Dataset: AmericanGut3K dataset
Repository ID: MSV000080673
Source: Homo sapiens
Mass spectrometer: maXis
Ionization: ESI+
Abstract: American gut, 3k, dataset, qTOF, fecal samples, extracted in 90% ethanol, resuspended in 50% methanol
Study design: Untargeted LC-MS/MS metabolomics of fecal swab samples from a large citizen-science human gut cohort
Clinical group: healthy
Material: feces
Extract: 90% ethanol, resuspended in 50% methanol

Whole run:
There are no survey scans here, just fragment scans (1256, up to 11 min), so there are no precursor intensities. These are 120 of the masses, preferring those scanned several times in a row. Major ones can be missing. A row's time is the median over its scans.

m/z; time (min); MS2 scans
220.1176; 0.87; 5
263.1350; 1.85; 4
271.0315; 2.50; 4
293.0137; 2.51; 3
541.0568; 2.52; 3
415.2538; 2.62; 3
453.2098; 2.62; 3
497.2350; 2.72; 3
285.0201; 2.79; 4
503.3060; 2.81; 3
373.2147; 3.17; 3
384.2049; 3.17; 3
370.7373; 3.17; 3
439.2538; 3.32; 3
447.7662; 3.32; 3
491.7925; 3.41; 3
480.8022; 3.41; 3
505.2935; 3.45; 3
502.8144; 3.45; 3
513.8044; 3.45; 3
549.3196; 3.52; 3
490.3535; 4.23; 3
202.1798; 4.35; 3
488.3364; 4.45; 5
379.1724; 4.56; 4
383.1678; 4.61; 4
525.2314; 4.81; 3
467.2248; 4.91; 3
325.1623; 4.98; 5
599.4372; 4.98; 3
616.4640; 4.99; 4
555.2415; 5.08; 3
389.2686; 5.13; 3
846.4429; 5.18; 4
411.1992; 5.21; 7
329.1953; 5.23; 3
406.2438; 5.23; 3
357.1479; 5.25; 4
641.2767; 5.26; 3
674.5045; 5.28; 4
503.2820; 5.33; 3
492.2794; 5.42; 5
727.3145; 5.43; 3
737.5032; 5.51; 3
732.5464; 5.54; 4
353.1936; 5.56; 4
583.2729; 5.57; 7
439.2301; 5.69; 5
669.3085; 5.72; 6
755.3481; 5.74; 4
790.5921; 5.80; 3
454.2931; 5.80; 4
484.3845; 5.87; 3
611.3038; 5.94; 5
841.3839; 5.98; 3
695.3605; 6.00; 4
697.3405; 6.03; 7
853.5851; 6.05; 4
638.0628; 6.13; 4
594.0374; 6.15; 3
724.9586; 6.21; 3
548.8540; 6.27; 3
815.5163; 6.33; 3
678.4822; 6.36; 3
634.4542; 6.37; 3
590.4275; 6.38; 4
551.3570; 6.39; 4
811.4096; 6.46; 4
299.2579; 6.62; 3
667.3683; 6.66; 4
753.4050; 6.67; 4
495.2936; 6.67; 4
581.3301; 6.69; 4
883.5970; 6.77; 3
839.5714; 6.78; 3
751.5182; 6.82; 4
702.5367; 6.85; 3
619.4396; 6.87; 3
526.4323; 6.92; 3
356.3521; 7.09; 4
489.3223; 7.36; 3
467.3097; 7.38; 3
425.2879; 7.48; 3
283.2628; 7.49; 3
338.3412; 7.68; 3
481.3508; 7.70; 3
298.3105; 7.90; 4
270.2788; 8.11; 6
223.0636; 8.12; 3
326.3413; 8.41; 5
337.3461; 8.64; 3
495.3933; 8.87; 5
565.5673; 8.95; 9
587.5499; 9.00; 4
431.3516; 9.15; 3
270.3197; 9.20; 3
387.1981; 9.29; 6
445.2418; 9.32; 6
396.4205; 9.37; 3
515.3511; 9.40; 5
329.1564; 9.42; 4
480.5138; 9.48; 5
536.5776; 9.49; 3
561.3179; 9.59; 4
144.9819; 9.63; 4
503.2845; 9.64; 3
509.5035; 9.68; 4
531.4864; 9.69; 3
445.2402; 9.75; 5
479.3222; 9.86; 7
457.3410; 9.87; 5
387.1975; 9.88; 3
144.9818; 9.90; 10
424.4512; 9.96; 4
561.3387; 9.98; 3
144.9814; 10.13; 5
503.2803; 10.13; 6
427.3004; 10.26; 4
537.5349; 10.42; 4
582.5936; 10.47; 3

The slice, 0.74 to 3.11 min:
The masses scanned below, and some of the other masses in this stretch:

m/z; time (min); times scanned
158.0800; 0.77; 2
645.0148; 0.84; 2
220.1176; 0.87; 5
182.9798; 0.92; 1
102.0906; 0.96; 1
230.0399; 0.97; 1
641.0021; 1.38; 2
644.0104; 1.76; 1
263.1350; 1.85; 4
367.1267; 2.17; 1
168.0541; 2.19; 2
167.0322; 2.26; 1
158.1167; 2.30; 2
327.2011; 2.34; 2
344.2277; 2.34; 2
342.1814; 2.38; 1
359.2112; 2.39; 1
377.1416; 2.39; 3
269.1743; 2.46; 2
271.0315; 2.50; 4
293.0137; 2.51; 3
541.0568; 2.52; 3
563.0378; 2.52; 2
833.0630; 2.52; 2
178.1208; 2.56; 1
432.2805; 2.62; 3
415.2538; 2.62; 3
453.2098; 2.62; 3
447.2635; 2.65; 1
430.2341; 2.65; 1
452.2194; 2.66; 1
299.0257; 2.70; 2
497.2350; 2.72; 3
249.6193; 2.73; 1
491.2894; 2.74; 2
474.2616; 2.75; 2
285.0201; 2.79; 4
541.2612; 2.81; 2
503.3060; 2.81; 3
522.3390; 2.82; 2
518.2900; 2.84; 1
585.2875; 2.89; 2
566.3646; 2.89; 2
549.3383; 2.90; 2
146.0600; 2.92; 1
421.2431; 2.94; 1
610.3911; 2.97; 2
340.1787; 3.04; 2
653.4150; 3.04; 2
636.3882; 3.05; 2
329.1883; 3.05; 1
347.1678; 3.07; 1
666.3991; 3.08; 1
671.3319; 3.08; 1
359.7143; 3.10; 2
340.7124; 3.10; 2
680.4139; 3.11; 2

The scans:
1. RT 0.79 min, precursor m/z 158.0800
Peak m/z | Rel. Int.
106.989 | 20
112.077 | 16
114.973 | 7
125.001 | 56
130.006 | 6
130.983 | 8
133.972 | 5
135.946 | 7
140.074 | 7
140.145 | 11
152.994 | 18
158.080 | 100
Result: Best ion formula, uncertain: C7H12NO3+. This scan alone may not settle the call.

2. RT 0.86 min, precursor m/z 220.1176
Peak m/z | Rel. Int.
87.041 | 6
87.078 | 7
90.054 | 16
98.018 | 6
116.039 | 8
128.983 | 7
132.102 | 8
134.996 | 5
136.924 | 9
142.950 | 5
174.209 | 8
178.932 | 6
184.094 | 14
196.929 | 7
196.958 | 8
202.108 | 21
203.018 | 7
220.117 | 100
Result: C9H18NO5+; most likely C9H17NO5 as [M+H]+. No structure assigned.

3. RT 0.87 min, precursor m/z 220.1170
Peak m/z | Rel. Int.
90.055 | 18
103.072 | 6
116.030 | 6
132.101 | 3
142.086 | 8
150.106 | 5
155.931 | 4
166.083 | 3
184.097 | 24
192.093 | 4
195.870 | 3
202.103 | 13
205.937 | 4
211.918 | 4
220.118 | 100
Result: Likely pantothenic acid, CC(C)(CO)C(O)C(=O)NCCC(=O)O (C9H17NO5, [M+H]+). Likely class: Organooxygen compounds. This scan alone may not settle the call.
Fragment ions: 90.055 C3H8NO2+; 132.101 C6H14NO2+ (C3H4O3 lost); 142.086 C7H12NO2+ (C2H6O3 lost); 184.097 C9H14NO3+ (2 H2O lost); 220.118 C9H18NO5+ precursor
Candidates for C9H17NO5 [M+H]+, with the chance of each: pantothenic acid, CC(C)(CO)C(O)C(=O)NCCC(=O)O 86%; other 14%

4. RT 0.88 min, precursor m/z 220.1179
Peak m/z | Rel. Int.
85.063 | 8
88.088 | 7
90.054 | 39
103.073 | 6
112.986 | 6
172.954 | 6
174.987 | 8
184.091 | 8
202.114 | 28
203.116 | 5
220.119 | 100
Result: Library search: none. Formula: undetermined. Small ions: 90.054 C3H8NO2+, 88.088 C3H10N3+.

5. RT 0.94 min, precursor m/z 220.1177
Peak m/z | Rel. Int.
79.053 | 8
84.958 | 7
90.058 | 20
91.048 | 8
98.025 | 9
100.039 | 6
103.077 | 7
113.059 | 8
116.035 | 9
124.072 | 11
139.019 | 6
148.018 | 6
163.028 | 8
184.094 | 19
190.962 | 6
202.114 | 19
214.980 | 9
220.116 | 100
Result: Composition C9H18NO5+; not identified further.

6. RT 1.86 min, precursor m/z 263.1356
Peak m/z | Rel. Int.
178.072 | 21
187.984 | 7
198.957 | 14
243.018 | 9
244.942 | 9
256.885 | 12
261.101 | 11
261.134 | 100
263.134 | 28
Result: Best ion formula, uncertain: C12H20N2NaO3+. This ion alone may not settle the call.

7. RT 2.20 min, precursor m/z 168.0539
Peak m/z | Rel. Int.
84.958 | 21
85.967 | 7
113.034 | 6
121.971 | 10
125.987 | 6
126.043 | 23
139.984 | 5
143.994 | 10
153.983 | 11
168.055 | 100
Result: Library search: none. Formula: undetermined. Precursor loses C2H2O to 126.043. Small ions: 113.034 C4H5N2O2+.

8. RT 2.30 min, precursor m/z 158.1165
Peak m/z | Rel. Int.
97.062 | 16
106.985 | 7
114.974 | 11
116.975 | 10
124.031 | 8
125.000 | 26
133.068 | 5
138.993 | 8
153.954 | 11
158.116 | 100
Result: Best ion formula, uncertain: C8H16NO2+. This scan alone may not settle the call.

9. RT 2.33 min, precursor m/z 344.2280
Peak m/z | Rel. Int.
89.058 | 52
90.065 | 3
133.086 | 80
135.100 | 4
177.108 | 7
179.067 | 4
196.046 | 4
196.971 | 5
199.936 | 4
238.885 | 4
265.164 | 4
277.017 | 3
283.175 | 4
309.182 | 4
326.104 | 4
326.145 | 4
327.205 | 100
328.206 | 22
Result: Composition C14H34NO8+; not identified further. This ion alone may not settle the call.

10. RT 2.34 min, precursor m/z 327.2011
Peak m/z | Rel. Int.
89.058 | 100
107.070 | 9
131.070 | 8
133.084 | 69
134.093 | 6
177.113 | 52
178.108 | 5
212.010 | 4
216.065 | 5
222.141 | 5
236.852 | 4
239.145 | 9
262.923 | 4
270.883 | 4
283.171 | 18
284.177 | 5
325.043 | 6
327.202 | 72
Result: Best ion formula, uncertain: C14H31O8+. This scan alone may not settle the call.

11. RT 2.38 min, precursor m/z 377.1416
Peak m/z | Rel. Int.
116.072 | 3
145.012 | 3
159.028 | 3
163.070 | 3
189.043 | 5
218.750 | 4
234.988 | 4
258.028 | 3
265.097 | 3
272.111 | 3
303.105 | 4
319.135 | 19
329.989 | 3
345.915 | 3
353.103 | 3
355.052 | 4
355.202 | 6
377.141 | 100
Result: Best ion formula, uncertain: C14H26NaO10+. This scan alone may not settle the call.

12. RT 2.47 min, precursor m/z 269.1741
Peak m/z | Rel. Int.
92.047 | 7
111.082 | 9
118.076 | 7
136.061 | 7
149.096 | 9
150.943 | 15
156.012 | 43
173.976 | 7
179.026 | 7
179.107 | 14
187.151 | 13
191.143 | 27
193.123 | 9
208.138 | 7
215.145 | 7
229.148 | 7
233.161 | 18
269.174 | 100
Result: Best ion formula, uncertain: C15H25O4+.

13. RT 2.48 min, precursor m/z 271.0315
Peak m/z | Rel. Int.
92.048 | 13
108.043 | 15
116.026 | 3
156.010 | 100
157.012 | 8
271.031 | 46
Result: [M+H]+ of sulfamethizole (C9H10N4O2S2); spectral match. Cc1nnc(NS(=O)(=O)c2ccc(N)cc2)s1. (Benzenoids > Benzene and substituted derivatives).
Fragment ions: 156.010 C6H6NO2S+ from *S(=O)(=O)c1ccc(N)cc1; 271.031 C9H11N4O2S2+ precursor

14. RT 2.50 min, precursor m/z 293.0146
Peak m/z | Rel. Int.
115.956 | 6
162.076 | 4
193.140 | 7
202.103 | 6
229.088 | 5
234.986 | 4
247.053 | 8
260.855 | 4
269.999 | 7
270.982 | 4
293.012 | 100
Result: Elutes with scan 13, and the two masses fit one molecule, C9H10N4O2S2, as [M+H]+ there and [M+Na]+ here. The ion is then C9H10N4NaO2S2+.

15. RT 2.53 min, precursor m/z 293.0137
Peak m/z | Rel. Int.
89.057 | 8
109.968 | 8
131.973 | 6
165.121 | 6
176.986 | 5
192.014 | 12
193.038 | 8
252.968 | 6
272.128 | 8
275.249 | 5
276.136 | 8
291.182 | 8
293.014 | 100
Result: Elutes with scan 13, and together they fit one molecule, C9H10N4O2S2, as [M+H]+ there and [M+Na]+ here. That would make the ion C9H10N4NaO2S2+.

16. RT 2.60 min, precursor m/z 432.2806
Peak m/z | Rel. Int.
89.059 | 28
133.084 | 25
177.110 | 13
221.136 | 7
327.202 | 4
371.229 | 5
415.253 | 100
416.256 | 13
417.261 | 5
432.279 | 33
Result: Likely Nonaethylene glycol, OCCOCCOCCOCCOCCOCCOCCOCCOCCO (C18H38O10, [M+NH4]+). Likely class: Organooxygen compounds.
Fragment ions: 89.059 C4H9O2+ from *CCOCCO; 371.229 C16H35O9+ from *OCCOCCOCCOCCOCCOCCOCCOCCO; 415.253 C18H39O10+ (NH3 lost); 432.279 C18H42NO10+ precursor
Candidates for C18H38O10 [M+NH4]+, with the chance of each: Nonaethylene glycol, OCCOCCOCCOCCOCCOCCOCCOCCOCCO 87%; other 13%

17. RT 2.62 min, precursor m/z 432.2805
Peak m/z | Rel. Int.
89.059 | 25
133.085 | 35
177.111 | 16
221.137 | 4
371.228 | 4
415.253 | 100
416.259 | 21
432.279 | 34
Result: Likely Nonaethylene glycol, OCCOCCOCCOCCOCCOCCOCCOCCOCCO (C18H38O10, [M+NH4]+). Likely class: Organooxygen compounds.
Fragment ions: 89.059 C4H9O2+ from *CCOCCO; 177.111 C8H17O4+ from *CCOCCOCCOCCO; 221.137 C10H21O5+ from *CCOCCOCCOCCOCCO; 371.228 C16H35O9+ from *OCCOCCOCCOCCOCCOCCOCCOCCO; 415.253 C18H39O10+ (NH3 lost); 432.279 C18H42NO10+ precursor
Candidates for C18H38O10 [M+NH4]+, with the chance of each: Nonaethylene glycol, OCCOCCOCCOCCOCCOCCOCCOCCOCCO 87%; other 13%

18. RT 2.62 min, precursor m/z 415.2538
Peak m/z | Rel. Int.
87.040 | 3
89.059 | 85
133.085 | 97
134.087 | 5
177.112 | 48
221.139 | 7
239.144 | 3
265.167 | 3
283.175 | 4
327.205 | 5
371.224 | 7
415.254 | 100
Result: Comes out with scan 16, and together they fit one molecule, C18H38O10, as [M+NH4]+ there and [M+H]+ here. C18H38O10, seen as [M+H]+. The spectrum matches Nonaethylene glycol, C(CO)OCCOCCOCCOCCOCCOCCOCCOCCO (MSI level 2). Class: Organic oxygen compounds > Organooxygen compounds.
Fragment ions: 89.059 C4H9O2+ from *CCOCCO; 133.085 C6H13O3+ from *CCOCCOCCO; 177.112 C8H17O4+ from *CCOCCOCCOCCO; 221.139 C10H21O5+ from *CCOCCOCCOCCOCCO; 283.175 C12H27O7+ from *OCCOCCOCCOCCOCCOCCO; 415.254 C18H39O10+ precursor

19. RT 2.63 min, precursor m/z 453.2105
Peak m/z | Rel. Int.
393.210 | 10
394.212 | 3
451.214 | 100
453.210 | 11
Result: Appears at about the same time as scan 16, and the two masses fit one molecule, C18H38O10, as [M+NH4]+ there and [M+K]+ here. That would make the ion C18H38KO10+.

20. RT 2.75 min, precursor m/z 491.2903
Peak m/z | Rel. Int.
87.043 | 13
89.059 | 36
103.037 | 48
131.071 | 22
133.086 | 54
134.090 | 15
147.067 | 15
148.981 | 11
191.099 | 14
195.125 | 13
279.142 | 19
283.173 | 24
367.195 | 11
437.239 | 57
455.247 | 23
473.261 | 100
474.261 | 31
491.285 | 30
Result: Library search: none. Formula: undetermined. Precursor loses NH3 to 474.261. Small ions: 133.086 C6H13O3+, 89.059 C4H9O2+, 87.043 C4H7O2+. Commonly read as 133.086 (polyethylene glycol unit), 89.059 (polyethylene glycol unit), though other structures fit.

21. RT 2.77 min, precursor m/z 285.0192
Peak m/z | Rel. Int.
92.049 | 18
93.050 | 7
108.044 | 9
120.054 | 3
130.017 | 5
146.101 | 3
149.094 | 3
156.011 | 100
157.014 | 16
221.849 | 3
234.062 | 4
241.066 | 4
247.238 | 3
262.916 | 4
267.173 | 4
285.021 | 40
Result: [M+H]+ of C10H9ClN4O2S; probably Sulfachloropyridazine, Nc1ccc(S(=O)(=O)Nc2ccc(Cl)nn2)cc1 or a near isomer. Likely class: Benzene and substituted derivatives. This scan alone may not settle the call.
Fragment ions: 92.049 C6H6N+; 108.044 C6H6NO+; 156.011 C6H6NO2S+; 285.021 C10H10ClN4O2S+ precursor

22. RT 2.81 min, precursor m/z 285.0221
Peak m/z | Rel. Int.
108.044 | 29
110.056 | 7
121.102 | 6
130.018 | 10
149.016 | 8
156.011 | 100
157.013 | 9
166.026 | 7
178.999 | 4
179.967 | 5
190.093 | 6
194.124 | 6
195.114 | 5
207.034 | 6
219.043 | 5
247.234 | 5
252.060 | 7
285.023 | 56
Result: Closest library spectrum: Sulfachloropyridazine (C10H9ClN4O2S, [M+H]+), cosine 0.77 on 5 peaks; too weak to name it. Formula: undetermined.

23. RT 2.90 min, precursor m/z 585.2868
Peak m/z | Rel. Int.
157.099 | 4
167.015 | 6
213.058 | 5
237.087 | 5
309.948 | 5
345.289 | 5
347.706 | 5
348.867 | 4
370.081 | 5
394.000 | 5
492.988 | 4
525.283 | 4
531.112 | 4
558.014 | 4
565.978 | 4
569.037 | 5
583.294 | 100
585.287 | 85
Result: Best ion formula, uncertain: C24H50KO13+. This scan alone may not settle the call.

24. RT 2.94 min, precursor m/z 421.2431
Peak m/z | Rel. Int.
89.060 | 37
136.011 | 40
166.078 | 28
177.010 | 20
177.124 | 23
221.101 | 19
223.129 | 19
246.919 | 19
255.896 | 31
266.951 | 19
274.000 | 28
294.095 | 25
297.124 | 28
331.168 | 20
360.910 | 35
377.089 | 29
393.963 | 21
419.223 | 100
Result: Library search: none. Formula: undetermined. Small ions: 89.060 C4H9O2+. Commonly read as 89.060 (polyethylene glycol unit), though other structures fit.

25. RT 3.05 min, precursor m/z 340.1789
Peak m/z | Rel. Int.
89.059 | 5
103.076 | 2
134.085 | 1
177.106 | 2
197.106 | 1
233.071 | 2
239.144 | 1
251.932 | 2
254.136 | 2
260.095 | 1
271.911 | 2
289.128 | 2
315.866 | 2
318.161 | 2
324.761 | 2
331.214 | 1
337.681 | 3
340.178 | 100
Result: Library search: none. Formula: undetermined. Small ions: 103.076 C5H11O2+, 89.059 C4H9O2+. Commonly read as 89.059 (polyethylene glycol unit), though other structures fit.

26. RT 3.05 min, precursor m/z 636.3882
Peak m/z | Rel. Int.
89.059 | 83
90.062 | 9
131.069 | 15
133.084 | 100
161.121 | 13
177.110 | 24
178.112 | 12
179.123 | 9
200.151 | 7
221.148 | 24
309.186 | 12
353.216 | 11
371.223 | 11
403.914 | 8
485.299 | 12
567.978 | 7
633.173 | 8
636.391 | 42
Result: Best ion formula, uncertain: C31H59NO10P+.

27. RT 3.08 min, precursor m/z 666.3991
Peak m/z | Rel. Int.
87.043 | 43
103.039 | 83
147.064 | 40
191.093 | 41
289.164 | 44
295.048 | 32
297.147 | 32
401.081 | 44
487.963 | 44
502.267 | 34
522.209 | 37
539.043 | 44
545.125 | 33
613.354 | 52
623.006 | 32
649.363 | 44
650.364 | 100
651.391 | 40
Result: Best ion formula, uncertain: C29H61O16+. What was isolated is the M+1 isotope of that ion.

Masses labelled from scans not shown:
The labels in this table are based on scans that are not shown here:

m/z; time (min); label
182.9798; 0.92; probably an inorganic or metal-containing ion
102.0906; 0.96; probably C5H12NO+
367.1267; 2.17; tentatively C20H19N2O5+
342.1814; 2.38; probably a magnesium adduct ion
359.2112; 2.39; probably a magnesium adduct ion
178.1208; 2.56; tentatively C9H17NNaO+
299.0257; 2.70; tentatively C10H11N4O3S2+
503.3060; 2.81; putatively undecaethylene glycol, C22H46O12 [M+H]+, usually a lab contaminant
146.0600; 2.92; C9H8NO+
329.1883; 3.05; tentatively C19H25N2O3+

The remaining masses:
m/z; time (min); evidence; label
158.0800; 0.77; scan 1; tentatively C7H12NO3+
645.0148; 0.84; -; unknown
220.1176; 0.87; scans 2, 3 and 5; likely pantothenic acid, C9H17NO5 [M+H]+
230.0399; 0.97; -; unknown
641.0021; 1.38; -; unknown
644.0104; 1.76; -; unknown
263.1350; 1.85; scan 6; tentatively C12H20N2NaO3+
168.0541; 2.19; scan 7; unknown
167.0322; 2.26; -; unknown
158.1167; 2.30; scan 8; tentatively C8H16NO2+
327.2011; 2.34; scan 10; tentatively C14H31O8+
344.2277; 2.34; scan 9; probably C14H34NO8+
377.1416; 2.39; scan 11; tentatively C14H26NaO10+
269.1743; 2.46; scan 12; tentatively C15H25O4+
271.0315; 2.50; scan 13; putatively sulfamethizole, C9H10N4O2S2 [M+H]+, often an added standard
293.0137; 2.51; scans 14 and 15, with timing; probably [M+Na]+ of the molecule that gives 271.0315 (putatively sulfamethizole), often an added standard
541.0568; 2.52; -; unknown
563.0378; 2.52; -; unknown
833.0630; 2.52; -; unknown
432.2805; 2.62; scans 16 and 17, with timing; probably [M+NH4]+ of the molecule that gives 415.2538 (putatively Nonaethylene glycol), usually a lab contaminant
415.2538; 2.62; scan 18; putatively Nonaethylene glycol, C18H38O10 [M+H]+, usually a lab contaminant
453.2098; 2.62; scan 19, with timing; probably [M+K]+ of the molecule that gives 415.2538 (putatively Nonaethylene glycol), usually a lab contaminant
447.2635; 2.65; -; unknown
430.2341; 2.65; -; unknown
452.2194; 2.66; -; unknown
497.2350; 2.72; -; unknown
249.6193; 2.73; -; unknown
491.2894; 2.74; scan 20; unknown
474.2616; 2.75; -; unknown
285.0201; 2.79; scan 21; likely Sulfachloropyridazine or an isomer, C10H9ClN4O2S [M+H]+, often an added standard
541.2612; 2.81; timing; probably [M+K]+ of the molecule that gives 503.3060 (putatively undecaethylene glycol), usually a lab contaminant
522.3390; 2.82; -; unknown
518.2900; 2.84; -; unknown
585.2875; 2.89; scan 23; tentatively C24H50KO13+
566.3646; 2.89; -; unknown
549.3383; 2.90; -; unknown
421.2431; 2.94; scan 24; unknown
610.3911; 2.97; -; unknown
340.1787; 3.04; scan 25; unknown
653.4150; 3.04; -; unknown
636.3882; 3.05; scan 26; tentatively C31H59NO10P+
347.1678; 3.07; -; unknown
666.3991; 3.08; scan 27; perhaps an isotope peak of C29H61O16+
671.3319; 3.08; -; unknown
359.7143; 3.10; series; likely a PEG-type polymer or detergent, in a series 44.026 Da apart in neutral mass
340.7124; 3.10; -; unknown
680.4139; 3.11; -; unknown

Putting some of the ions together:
- At 2.50 min, 2 masses probably come from one molecule, putatively sulfamethizole (C9H10N4O2S2), often an added standard: 271.0315 [M+H]+ and 293.0137 [M+Na]+.
- At 2.62 min, 3 masses probably come from one molecule, putatively Nonaethylene glycol (C18H38O10), usually a lab contaminant: 415.2538 [M+H]+, 432.2805 [M+NH4]+ and 453.2098 [M+K]+.
- At 2.81 min, 2 masses probably come from one molecule, putatively undecaethylene glycol (C22H46O12), usually a lab contaminant: 503.3060 [M+H]+ and 541.2612 [M+K]+.